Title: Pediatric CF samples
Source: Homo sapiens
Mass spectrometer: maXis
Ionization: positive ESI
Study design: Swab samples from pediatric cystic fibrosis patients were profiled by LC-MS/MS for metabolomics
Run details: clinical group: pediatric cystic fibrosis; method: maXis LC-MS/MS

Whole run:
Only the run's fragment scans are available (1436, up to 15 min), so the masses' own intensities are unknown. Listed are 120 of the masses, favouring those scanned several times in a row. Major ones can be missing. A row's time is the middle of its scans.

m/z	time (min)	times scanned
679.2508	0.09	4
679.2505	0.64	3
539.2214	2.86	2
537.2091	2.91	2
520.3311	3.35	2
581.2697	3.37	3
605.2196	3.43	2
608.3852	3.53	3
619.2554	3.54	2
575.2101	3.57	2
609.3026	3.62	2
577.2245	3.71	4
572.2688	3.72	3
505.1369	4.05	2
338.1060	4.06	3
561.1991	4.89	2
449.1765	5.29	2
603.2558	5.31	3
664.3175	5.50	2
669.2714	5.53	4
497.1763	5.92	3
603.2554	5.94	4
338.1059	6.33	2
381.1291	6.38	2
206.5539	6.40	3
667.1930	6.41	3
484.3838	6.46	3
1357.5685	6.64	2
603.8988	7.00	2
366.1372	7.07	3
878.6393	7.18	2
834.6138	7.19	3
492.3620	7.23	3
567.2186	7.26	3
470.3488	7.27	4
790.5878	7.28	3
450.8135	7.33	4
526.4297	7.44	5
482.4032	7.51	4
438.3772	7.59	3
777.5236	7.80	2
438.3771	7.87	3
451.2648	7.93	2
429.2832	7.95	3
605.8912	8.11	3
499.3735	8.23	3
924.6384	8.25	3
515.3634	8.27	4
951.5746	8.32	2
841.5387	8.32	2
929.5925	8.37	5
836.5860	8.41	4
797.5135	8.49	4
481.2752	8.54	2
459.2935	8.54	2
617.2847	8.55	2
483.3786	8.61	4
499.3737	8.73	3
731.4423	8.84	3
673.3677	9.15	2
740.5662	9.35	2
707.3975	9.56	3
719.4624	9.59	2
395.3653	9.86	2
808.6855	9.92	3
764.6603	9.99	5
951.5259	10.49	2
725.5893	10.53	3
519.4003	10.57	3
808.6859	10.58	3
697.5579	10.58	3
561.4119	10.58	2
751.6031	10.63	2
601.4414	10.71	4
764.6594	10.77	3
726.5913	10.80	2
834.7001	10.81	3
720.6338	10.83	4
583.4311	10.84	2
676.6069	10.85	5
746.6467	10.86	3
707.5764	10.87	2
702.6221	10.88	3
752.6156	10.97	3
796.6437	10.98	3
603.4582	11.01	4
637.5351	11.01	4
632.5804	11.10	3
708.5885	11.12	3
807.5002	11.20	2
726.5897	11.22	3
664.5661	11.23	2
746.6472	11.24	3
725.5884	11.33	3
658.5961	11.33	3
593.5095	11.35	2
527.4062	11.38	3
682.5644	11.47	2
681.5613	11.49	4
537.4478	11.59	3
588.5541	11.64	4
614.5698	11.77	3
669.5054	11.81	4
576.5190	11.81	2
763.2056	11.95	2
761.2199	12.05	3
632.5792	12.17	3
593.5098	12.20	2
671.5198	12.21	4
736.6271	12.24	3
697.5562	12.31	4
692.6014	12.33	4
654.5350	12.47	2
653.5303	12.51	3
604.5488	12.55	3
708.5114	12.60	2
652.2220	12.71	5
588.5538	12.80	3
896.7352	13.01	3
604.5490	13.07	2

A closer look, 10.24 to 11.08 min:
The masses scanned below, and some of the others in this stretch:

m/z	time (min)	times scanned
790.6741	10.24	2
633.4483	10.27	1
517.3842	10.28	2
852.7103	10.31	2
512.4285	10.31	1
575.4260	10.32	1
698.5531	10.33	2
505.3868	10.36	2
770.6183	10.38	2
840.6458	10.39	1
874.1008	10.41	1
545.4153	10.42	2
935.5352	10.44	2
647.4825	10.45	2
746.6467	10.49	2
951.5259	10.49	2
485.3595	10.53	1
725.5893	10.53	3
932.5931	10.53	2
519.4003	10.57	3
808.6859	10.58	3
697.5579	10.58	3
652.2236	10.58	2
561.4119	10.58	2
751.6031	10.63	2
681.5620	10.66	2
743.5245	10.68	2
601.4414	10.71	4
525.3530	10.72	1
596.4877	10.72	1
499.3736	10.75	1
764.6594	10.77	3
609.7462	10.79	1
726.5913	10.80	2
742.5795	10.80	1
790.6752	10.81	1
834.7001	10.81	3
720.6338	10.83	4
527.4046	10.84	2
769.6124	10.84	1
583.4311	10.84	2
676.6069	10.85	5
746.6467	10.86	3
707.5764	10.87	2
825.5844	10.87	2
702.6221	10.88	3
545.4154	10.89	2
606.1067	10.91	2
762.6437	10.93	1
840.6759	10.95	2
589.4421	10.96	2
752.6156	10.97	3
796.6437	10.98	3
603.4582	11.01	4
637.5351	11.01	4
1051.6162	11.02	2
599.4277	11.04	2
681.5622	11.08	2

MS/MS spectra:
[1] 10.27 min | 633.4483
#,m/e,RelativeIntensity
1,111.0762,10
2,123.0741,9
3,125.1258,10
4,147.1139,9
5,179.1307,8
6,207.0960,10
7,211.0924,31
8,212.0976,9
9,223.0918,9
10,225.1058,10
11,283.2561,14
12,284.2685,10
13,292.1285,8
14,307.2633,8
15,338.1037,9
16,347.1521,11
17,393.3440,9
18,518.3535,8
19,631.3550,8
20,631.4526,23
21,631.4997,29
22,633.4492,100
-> Best ion formula, uncertain: C39H62NaO5+. This ion alone may not settle the call.

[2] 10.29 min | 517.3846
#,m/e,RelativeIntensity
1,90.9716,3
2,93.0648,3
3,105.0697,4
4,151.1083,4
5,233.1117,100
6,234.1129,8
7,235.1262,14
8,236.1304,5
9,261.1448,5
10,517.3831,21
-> Best ion formula, uncertain: C30H54NaO5+. This ion alone may not settle the call. Much of the strong signal is not assigned to this ion.

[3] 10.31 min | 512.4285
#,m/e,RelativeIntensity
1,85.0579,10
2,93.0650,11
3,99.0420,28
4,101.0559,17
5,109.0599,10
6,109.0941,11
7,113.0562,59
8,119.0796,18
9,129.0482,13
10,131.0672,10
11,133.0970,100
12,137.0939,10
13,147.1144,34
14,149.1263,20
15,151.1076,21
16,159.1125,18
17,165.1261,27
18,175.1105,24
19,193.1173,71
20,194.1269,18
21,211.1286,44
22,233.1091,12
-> Best ion formula, uncertain: C30H58NO5+. A better scan would help confirm this. Much of the strong signal is not assigned to this ion.

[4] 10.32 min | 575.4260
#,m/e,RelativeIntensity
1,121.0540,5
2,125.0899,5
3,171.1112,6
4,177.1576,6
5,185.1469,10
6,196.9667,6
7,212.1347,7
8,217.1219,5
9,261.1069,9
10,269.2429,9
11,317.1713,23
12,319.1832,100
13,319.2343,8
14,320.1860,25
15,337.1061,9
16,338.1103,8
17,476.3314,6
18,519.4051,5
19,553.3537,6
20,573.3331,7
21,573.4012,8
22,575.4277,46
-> Best ion formula, uncertain: C35H59O6+. A better scan would help confirm this. Much of the strong signal is not assigned to this ion.

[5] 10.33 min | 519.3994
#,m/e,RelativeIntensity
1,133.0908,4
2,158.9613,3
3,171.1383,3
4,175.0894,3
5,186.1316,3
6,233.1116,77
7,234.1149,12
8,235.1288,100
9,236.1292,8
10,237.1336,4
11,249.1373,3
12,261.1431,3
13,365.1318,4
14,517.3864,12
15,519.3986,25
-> Tentative formulas, best first: C27H55N2O7+ 0.13.

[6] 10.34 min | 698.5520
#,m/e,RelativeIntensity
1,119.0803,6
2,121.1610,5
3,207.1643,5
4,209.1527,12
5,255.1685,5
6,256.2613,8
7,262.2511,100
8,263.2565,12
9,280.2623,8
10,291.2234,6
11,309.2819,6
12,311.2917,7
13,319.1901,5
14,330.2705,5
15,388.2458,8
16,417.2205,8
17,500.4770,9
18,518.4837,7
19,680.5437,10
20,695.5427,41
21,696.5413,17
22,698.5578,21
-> Probably HexCer 34:2;O2, C40H75NO8, as [M+H]+.
Peak formulas, by exact mass: m/z 209.1527 C13H21O2+ | m/z 262.2511 C18H32N+ | m/z 280.2623 C18H34NO+ | m/z 319.1901 C19H27O4+ | m/z 680.5437 C40H74NO7+ loss of H2O | m/z 698.5578 C40H76NO8+ (precursor)

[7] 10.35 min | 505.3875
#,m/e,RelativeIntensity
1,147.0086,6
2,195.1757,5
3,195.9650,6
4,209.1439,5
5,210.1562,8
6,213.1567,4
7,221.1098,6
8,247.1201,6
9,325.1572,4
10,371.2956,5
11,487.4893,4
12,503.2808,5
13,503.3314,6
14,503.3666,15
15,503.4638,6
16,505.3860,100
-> Best ion formula, uncertain: C31H53O5+. A better scan would help confirm this.

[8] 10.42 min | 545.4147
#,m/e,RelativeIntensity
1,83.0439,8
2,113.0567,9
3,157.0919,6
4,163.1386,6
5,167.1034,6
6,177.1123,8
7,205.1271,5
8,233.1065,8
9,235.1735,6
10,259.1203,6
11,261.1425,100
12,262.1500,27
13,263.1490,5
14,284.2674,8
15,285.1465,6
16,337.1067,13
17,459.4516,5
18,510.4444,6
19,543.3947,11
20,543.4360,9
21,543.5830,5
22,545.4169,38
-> Best ion formula, uncertain: C32H58NaO5+. A better scan would help confirm this. Much of the strong signal is not assigned to this ion.

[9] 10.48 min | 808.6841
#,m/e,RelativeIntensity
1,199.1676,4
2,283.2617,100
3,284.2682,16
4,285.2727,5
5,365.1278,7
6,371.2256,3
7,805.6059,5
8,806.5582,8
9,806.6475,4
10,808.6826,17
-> Tentatively CCCCCCCCCCCCCCCC(=O)OCCOCCOCCOCCOCCOCCOCCOCCOCCCCCCCCCCCCC or a related isomer (C45H90O10, [M+NH4]+). A better scan would help confirm this.
Peak formulas, by exact mass: m/z 283.2617 C18H35O2+ | m/z 808.6826 C45H94NO10+ (precursor)

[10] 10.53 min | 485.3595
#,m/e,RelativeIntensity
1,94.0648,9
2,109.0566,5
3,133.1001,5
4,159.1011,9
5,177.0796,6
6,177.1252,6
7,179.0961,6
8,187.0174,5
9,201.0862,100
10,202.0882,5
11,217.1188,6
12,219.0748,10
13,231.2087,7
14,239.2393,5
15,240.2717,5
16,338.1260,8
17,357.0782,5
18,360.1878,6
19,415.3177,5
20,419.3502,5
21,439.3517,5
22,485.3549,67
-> Low-mass fragments fit 159.1011 C8H15O3+, 94.0648 C6H8N+.

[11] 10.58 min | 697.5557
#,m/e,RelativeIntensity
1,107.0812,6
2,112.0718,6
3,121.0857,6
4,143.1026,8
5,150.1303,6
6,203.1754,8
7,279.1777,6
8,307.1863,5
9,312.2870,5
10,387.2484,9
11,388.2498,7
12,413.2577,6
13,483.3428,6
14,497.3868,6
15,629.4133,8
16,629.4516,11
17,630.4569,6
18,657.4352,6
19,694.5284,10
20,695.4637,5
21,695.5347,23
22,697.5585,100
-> Low-mass fragments fit 121.0857 C5H13O3+, 107.0812 C3H11N2O2+.

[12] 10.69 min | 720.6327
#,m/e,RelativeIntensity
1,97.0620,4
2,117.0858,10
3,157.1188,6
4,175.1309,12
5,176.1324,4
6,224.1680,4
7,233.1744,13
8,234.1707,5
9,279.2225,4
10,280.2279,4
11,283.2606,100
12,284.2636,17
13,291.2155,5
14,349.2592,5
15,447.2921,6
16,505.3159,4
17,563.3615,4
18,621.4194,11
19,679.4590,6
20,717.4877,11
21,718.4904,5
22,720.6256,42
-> Best ion formula, uncertain: C41H86NO8+. A better scan would help confirm this.

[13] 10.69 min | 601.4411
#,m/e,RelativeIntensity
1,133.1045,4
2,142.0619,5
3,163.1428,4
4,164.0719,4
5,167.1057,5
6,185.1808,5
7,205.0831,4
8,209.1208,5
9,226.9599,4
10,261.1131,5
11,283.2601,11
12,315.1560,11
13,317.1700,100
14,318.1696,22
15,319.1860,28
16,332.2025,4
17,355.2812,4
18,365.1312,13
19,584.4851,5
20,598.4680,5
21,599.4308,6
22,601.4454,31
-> Best ion formula, uncertain: C37H61O6+. A better scan would help confirm this. Much of the strong signal is not assigned to this ion.

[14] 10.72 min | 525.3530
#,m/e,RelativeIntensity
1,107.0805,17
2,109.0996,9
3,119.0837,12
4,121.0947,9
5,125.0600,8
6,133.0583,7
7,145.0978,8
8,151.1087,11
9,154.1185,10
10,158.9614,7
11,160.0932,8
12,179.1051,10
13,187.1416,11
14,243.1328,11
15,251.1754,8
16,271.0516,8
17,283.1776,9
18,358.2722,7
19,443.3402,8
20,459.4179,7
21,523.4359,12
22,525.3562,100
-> Best ion formula, uncertain: C31H50NaO5+. A better scan would help confirm this.

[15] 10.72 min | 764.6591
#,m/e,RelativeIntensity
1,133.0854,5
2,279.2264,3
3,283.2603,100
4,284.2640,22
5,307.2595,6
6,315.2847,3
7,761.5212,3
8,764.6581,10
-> Best ion formula, uncertain: C43H90NO9+. A better scan would help confirm this.

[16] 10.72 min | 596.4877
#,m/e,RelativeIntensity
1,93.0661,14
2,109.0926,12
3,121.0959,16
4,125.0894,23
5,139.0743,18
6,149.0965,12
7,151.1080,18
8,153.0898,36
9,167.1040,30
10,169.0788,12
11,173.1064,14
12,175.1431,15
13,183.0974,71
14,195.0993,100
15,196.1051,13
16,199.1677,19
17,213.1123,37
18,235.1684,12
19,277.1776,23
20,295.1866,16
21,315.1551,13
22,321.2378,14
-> Ion formula C35H66NO6+; adduct and structure open. A better scan would help confirm this. Much of the strong signal is not assigned to this ion.

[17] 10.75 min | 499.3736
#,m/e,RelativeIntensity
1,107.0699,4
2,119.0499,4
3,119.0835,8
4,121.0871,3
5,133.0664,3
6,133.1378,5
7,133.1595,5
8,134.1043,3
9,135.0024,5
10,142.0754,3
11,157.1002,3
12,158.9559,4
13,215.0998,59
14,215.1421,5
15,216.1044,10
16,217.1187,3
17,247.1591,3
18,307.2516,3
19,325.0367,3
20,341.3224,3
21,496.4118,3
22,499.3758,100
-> Best ion formula, uncertain: C30H52NaO4+.

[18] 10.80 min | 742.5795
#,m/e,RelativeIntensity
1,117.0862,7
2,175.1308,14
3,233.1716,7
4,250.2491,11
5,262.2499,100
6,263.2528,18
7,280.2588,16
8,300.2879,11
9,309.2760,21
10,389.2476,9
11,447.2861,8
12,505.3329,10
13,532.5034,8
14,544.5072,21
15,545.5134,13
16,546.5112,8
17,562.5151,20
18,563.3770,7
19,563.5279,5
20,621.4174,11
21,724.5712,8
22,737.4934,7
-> Ion formula C42H80NO9+; adduct and structure open. Much of the strong signal is not assigned to this ion.

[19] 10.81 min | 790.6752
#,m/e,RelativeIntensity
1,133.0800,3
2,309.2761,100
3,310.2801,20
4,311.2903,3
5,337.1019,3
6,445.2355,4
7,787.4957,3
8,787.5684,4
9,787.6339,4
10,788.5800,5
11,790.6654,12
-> Best ion formula, uncertain: C45H92NO9+. A better scan would help confirm this.

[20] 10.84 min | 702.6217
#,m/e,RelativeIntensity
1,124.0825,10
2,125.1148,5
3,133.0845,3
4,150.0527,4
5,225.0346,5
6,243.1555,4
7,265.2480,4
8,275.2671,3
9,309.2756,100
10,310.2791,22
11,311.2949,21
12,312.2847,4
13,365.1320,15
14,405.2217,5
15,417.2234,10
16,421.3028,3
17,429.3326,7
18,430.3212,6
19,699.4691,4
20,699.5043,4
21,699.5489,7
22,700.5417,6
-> Best ion formula, uncertain: C41H84NO7+. This ion alone may not settle the call. Much of the strong signal is not assigned to this ion.

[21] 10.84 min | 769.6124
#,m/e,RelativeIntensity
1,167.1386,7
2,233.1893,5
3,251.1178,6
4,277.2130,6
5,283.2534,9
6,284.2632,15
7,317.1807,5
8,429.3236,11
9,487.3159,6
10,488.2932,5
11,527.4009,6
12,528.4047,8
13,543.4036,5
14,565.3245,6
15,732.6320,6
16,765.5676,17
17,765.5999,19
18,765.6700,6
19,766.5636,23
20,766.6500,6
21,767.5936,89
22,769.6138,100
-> Best ion formula, uncertain: C43H86NaO9+. This ion alone may not settle the call.

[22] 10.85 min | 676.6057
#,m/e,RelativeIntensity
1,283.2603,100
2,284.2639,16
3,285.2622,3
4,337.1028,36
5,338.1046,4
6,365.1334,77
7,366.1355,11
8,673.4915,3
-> Best ion formula, uncertain: C39H82NO7+.

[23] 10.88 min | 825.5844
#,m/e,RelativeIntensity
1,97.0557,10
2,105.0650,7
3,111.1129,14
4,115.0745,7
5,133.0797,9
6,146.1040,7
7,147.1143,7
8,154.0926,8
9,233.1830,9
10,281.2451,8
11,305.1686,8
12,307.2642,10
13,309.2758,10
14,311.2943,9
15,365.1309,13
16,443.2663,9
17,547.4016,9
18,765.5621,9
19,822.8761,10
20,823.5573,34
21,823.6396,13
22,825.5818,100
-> Neutral losses: C2H4O2 to 765.5621. Low-mass fragments fit 105.0650 C3H9N2O2+.

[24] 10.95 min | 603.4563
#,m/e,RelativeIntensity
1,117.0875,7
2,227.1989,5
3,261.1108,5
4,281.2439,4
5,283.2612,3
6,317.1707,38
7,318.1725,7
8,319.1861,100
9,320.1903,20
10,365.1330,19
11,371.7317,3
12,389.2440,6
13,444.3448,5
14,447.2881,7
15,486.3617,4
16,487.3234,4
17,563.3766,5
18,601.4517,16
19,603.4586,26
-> Best ion formula, uncertain: C35H64NaO6+.
Chance of each structure for C35H64O6 [M+Na]+: Giganin, CCCCCCCCCCCCCCC(O)C(O)CCC=CCCC(O)CCCCCC(O)CC1=CC(C)OC1=O: 0.10 | Murisolin, CCCCCCCCCCCCC(O)C1CCC(C(O)CCCCCCCCCCC(O)CC2=CC(C)OC2=O)O1: 0.05 | CCCCCCCCCCCCCCC(O)C1CC(O)C(CCCCCCCCCC(O)CC2=CC(C)OC2=O)O1: 0.04 | Corossoline, CCCCCCCCCCCCC(O)C1CCC(C(O)CCCCC(O)CCCCCCCC2=CC(C)OC2=O)O1: 0.04 | Longifolicin, CCCCCCCCCCCCCCC(O)C1CCC(C(O)CCC(O)CCCCCCCC2=CC(C)OC2=O)O1: 0.03 | something else: 0.74
Peak formulas, by exact mass: m/z 227.1989 C14H27O2+ | m/z 317.1707 C17H26NaO4+ | m/z 319.1861 C17H28NaO4+

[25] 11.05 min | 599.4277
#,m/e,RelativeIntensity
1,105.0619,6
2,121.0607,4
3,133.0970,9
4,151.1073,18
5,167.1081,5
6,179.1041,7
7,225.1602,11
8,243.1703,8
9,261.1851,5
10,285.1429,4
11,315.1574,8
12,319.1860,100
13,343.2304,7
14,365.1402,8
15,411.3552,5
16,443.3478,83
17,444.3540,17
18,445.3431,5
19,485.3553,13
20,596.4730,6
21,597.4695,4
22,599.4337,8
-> Best ion formula, uncertain: C37H59O6+. A better scan would help confirm this. Much of the strong signal is not assigned to this ion.

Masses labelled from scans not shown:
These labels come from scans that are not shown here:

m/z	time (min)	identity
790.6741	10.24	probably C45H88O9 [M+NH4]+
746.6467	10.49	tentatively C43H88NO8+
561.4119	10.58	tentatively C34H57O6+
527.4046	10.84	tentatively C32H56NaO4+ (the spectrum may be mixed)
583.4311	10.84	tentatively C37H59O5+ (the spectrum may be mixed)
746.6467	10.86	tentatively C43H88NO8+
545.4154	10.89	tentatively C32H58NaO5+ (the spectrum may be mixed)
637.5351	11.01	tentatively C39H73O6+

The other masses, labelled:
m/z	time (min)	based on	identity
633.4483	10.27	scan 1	tentatively C39H62NaO5+
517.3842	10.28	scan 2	tentatively C30H54NaO5+ (the spectrum may be mixed)
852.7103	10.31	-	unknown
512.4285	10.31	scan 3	tentatively C30H58NO5+ (the spectrum may be mixed)
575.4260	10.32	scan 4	tentatively C35H59O6+ (the spectrum may be mixed)
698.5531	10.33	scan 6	likely HexCer 34:2;O2, C40H75NO8 [M+H]+
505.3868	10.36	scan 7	tentatively C31H53O5+
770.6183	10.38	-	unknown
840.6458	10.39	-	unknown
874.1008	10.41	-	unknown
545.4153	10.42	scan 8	tentatively C32H58NaO5+ (the spectrum may be mixed)
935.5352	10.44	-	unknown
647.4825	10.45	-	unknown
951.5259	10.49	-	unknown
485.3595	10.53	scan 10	unknown
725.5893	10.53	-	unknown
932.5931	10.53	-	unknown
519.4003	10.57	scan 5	unknown
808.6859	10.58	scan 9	tentatively CCCCCCCCCCCCCCCC(=O)OCCOCCOCCOCCOCCOCCOCCOCCOCCCCCCCCCCCCC or an isomer, C45H90O10 [M+NH4]+, usually a lab contaminant
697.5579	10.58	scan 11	unknown
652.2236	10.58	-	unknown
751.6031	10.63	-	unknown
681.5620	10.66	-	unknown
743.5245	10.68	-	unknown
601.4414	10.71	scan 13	tentatively C37H61O6+ (the spectrum may be mixed)
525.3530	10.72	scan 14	tentatively C31H50NaO5+
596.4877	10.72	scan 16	probably C35H66NO6+ (the spectrum may be mixed)
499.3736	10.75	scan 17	tentatively C30H52NaO4+
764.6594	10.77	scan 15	tentatively C43H90NO9+
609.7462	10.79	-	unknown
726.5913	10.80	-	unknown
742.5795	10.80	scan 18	probably C42H80NO9+ (the spectrum may be mixed)
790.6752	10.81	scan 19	tentatively C45H92NO9+
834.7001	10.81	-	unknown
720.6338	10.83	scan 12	tentatively C41H86NO8+
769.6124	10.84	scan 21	tentatively C43H86NaO9+
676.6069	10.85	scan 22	tentatively C39H82NO7+
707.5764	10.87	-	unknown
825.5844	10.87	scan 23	unknown
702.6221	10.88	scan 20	tentatively C41H84NO7+ (the spectrum may be mixed)
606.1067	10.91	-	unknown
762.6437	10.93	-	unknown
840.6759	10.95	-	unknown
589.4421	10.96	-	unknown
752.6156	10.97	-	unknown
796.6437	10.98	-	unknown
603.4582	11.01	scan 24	tentatively C35H64NaO6+
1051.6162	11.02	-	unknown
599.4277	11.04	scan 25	tentatively C37H59O6+ (the spectrum may be mixed)
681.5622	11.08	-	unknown